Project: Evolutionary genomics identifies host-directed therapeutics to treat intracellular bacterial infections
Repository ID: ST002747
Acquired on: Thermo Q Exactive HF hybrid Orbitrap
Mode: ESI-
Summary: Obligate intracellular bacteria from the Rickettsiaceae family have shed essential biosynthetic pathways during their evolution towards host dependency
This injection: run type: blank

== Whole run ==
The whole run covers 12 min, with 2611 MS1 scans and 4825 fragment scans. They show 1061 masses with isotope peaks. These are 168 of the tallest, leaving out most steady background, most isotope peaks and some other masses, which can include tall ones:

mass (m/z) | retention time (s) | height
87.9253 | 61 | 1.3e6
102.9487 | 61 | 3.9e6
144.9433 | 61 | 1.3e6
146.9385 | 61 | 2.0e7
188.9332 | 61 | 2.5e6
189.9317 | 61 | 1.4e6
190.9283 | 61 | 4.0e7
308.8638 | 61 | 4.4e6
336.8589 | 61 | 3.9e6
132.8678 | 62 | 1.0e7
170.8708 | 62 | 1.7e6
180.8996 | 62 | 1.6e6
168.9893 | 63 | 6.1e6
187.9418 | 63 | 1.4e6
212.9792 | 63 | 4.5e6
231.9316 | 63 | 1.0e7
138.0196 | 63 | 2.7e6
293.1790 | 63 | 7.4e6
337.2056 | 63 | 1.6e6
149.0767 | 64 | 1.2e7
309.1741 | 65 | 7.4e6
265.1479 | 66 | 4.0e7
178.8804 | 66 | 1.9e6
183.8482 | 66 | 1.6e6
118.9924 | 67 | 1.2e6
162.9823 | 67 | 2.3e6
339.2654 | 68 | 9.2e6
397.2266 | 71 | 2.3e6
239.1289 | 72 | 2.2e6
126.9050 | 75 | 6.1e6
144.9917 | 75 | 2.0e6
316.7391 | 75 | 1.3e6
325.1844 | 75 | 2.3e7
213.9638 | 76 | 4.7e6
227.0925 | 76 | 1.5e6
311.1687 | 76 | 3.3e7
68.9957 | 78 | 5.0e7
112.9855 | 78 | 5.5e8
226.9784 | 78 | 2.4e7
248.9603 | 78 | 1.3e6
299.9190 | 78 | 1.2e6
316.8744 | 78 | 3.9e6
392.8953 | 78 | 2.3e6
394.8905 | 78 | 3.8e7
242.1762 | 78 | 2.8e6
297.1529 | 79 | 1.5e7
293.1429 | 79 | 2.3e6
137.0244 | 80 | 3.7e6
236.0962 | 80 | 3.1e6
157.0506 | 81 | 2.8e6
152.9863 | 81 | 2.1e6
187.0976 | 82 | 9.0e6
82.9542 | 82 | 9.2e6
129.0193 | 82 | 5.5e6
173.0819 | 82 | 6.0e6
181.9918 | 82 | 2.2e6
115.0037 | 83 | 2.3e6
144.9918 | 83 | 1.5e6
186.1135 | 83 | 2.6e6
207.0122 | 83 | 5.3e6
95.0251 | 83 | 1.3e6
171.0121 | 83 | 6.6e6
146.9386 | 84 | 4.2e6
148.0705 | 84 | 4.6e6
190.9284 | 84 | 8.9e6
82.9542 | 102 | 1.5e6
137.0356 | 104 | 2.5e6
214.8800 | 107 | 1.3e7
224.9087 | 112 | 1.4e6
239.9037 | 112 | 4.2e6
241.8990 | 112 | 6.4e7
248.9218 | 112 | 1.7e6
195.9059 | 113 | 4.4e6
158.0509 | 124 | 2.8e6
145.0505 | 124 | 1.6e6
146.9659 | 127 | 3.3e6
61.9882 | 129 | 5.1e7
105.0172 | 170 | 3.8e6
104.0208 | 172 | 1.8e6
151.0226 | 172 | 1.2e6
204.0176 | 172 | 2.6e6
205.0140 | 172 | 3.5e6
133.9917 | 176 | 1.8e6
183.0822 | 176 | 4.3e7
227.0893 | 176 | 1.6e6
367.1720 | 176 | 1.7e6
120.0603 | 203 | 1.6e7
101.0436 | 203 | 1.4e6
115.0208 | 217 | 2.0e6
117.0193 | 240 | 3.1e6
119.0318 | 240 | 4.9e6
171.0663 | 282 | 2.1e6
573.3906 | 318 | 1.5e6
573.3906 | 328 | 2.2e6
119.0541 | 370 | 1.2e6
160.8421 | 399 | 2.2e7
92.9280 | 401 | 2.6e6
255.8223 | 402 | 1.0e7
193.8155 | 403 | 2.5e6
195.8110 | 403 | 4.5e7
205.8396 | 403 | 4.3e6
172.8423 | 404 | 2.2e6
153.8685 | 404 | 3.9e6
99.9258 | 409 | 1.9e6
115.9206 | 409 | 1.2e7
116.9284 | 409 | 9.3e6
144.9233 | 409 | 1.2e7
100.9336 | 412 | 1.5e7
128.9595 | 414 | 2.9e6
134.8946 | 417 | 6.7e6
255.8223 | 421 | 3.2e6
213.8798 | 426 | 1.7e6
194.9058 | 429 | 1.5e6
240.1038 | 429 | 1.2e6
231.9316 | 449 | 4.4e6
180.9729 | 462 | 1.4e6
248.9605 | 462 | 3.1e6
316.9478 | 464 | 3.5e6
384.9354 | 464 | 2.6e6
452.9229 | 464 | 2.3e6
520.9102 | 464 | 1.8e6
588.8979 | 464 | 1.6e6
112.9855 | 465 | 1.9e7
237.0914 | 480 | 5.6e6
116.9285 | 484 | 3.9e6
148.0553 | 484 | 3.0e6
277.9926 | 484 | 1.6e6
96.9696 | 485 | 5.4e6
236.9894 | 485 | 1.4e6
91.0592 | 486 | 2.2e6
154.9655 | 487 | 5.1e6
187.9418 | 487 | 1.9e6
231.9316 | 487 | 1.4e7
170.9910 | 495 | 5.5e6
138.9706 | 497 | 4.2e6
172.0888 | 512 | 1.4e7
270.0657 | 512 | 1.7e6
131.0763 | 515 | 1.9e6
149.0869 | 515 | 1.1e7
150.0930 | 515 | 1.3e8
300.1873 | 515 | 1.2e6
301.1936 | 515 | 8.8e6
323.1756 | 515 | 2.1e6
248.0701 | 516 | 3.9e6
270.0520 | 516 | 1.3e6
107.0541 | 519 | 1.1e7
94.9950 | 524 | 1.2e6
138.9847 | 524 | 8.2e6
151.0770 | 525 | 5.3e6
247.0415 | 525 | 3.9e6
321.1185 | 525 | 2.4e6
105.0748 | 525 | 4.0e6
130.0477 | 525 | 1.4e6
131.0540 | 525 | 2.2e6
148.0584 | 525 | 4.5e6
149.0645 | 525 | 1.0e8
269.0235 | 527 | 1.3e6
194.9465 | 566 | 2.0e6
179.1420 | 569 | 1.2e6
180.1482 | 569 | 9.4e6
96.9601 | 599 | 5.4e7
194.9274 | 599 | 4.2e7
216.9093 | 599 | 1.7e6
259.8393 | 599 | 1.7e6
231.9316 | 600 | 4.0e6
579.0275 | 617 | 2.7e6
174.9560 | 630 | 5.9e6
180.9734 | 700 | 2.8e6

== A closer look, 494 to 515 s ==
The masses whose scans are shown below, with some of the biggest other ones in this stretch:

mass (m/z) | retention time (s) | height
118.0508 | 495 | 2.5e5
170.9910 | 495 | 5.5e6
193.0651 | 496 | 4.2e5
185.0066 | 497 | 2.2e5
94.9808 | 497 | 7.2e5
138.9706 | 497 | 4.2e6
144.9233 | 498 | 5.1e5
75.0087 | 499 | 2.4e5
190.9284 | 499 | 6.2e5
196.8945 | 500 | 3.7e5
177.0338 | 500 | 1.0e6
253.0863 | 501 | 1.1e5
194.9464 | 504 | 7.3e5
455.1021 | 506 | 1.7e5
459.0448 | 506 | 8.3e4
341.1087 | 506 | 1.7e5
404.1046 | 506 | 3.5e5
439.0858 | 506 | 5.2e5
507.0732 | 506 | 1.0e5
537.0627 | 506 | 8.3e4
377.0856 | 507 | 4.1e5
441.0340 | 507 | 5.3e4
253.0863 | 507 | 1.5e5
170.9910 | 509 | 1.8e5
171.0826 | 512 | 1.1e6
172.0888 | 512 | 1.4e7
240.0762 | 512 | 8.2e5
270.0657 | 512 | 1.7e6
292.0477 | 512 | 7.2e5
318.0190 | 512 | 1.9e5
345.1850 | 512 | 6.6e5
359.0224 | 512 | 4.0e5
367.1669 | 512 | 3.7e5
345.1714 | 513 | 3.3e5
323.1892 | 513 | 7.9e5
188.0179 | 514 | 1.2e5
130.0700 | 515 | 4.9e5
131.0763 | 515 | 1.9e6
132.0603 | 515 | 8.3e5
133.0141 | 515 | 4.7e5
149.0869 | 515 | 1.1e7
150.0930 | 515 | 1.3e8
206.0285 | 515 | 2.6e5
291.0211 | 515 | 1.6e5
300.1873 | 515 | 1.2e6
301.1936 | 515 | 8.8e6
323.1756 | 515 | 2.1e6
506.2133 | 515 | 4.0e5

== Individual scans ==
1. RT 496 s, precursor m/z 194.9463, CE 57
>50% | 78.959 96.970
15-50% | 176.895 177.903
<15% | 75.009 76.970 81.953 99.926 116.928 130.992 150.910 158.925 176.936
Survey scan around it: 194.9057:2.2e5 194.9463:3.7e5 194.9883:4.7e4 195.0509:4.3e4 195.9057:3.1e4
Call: Reads as inorganic or metal-containing ion. Estimated probability 0.80.

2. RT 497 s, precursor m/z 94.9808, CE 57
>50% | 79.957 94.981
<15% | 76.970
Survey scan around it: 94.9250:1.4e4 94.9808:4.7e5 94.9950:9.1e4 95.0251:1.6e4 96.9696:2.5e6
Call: [M-H]- of CH4O3S, probably Methanesulfonic acid, CS(=O)(=O)O. Estimated probability 0.80.
Candidates for CH4O3S [M-H]-, with the chance of each: Methanesulfonic acid, CS(=O)(=O)O: 80%; not listed: 20%

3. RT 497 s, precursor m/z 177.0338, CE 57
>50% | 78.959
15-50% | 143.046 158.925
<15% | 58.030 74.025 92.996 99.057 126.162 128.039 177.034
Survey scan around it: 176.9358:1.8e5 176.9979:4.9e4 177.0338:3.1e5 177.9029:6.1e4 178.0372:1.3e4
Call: Fragment formulas: 143.046 C5H7N2O3-, 74.025 C2H4NO2-. Composition C5H9N2O3S-; not identified further. Much of the strong signal is not assigned to this ion.

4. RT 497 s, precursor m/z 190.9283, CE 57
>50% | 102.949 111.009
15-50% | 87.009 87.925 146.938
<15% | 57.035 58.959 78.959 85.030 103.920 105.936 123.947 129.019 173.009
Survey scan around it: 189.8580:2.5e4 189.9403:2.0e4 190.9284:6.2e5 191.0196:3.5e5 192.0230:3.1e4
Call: Reads as inorganic or metal-containing ion. Estimated probability 0.80.

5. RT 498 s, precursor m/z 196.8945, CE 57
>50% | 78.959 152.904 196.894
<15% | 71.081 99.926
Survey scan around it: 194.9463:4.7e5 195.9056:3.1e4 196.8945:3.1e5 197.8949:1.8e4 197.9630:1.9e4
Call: Reads as inorganic or metal-containing ion. A better scan would help confirm this. Estimated probability 0.78.

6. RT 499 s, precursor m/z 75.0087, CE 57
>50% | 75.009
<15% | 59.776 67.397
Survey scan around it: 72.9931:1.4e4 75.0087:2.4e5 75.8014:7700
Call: Composition C2H3O3-; not identified further. May be an in-source fragment.

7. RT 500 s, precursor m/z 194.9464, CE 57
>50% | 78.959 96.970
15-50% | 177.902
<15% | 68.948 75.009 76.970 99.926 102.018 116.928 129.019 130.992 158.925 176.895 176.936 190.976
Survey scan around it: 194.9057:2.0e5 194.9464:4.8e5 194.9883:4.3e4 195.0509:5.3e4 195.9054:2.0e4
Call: Reads as inorganic or metal-containing ion. Estimated probability 0.80.

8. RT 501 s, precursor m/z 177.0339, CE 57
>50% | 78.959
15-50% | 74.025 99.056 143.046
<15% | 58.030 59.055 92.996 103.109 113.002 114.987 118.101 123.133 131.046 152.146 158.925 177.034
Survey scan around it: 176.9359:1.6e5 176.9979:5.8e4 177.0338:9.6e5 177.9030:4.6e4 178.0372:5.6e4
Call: Assigned ions: 143.046 C5H7N2O3-, 131.046 C4H7N2O3-, 99.056 C4H7N2O-, 74.025 C2H4NO2-, 58.030 C2H4NO-. Composition C5H9N2O3S-; not identified further. Much of the strong signal is not assigned to this ion.

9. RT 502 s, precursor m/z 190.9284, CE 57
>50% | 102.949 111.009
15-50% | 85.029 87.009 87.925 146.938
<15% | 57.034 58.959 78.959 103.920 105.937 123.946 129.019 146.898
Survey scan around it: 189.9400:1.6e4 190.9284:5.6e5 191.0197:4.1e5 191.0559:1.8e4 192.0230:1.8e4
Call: Reads as inorganic or metal-containing ion. Estimated probability 0.80.

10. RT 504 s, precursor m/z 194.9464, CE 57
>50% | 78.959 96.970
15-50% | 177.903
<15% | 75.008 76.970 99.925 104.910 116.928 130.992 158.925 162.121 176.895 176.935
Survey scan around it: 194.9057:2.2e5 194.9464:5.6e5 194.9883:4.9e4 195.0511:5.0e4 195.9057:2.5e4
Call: Reads as inorganic or metal-containing ion. Estimated probability 0.80.

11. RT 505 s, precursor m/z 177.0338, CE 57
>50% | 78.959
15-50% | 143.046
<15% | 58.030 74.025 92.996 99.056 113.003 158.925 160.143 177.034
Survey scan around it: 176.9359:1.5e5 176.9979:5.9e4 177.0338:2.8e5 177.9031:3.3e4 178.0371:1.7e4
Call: Assigned ions: 143.046 C5H7N2O3-, 99.056 C4H7N2O-, 74.025 C2H4NO2-, 58.030 C2H4NO-. Composition C5H9N2O3S-; not identified further. Much of the strong signal is not assigned to this ion.

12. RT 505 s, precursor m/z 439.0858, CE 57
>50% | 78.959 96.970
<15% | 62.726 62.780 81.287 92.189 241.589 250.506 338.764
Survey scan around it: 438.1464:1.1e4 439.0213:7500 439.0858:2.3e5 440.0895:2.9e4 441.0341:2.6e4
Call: Tentative composition C12H24O15P-. Estimated probability 0.51.
Candidates for C11H23O13P [M+HCOO]-, with the chance of each: O=P(O)(O)OC1C(CO)OC(OC(CO)C(O)C(O)CO)C(O)C1O: 13%; O=P(O)(O)OCC(OC1OC(CO)C(O)C(O)C1O)C(O)C(O)CO: 4%; not listed: 83%

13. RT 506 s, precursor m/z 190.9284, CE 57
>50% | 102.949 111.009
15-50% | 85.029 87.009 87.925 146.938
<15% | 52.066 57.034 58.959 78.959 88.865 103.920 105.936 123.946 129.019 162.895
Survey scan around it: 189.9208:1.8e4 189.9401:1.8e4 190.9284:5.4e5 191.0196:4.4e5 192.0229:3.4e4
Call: Reads as inorganic or metal-containing ion. Estimated probability 0.80.

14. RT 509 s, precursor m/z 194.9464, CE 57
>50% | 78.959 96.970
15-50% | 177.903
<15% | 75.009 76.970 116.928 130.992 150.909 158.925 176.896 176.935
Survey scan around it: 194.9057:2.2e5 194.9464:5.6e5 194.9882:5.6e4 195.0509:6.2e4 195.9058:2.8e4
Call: Reads as inorganic or metal-containing ion. Estimated probability 0.80.

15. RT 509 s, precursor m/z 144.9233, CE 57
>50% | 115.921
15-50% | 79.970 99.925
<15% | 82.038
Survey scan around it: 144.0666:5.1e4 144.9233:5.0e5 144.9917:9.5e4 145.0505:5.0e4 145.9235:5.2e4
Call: Reads as inorganic or metal-containing ion. Estimated probability 0.65.

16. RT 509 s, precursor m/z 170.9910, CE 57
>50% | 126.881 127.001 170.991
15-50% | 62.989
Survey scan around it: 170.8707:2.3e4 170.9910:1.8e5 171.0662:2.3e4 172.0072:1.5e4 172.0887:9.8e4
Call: Likely formula C4H3F3O4 ([M-H]-, ion C4H2F3O4-). Estimated probability 0.84. Likely class: Carboxylic acids and derivatives. A better scan would help confirm this.
Candidates for C4H3F3O4 [M-H]-, with the chance of each: 2-(trifluoromethyl)propanedioic acid, O=C(O)C(C(=O)O)C(F)(F)F: 19%; 2,2,3-trifluorobutanedioic acid, O=C(O)C(F)C(F)(F)C(=O)O: 19%; not listed: 62%

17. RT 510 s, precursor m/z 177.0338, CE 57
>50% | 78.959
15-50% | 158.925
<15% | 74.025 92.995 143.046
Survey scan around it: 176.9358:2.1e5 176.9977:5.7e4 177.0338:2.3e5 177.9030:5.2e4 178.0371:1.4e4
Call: Composition C5H9N2O3S-; not identified further. A better scan would help confirm this. Much of the strong signal is not assigned to this ion. The spectrum may be mixed.

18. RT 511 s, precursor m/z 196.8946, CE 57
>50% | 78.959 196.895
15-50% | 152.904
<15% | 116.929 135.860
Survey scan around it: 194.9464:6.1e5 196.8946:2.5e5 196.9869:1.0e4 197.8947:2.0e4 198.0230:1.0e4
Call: Reads as inorganic or metal-containing ion. A better scan would help confirm this. Estimated probability 0.78.

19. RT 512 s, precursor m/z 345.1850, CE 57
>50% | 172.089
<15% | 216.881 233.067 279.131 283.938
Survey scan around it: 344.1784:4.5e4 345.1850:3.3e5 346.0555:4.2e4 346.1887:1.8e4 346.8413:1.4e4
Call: The ion at 172.089 would be the monomer if this is a proton-bound dimer. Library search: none. Formula candidates: C24H25O2-, score 0.11.

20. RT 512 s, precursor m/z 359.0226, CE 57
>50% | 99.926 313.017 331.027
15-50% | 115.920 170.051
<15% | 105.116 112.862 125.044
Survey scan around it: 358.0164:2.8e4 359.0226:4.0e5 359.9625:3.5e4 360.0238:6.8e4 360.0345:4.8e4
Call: Reads as metal adduct ion. Estimated probability 0.51.

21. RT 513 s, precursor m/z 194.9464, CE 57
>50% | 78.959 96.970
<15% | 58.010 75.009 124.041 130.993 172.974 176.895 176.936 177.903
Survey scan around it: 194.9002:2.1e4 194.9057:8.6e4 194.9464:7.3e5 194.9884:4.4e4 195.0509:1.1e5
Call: Reads as inorganic or metal-containing ion. Estimated probability 0.80.

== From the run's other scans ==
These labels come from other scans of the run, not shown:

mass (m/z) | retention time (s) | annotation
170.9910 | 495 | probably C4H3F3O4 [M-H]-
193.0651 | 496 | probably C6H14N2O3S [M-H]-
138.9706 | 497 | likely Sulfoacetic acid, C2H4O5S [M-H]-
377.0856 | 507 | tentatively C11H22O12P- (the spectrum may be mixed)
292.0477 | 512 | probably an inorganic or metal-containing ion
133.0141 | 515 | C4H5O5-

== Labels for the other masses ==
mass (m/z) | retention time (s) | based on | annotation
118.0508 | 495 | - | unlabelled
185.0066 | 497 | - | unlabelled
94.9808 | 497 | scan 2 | likely Methanesulfonic acid, CH4O3S [M-H]-, usually a lab contaminant
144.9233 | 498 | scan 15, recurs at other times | probably an inorganic or metal-containing ion (perhaps background, or a peak's tail)
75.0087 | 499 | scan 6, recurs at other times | probably C2H3O3- (perhaps background, or a peak's tail)
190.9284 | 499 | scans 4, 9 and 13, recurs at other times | probably an inorganic or metal-containing ion (perhaps background, or a peak's tail)
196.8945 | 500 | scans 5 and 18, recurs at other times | probably an inorganic or metal-containing ion (perhaps background, or a peak's tail)
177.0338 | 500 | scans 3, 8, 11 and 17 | probably C5H9N2O3S- (the spectrum may be mixed)
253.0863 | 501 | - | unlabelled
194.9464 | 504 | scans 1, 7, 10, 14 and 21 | probably an inorganic or metal-containing ion
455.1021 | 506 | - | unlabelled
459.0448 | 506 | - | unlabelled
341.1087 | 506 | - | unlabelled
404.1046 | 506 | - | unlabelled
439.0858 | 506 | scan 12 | tentatively C12H24O15P-
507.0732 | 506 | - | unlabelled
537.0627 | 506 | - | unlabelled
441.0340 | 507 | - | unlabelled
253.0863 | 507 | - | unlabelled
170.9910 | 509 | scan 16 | probably C4H3F3O4 [M-H]-
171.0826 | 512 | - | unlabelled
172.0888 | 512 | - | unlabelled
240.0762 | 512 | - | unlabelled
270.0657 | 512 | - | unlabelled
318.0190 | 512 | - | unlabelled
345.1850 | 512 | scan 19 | unlabelled
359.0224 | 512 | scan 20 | probably a metal adduct ion
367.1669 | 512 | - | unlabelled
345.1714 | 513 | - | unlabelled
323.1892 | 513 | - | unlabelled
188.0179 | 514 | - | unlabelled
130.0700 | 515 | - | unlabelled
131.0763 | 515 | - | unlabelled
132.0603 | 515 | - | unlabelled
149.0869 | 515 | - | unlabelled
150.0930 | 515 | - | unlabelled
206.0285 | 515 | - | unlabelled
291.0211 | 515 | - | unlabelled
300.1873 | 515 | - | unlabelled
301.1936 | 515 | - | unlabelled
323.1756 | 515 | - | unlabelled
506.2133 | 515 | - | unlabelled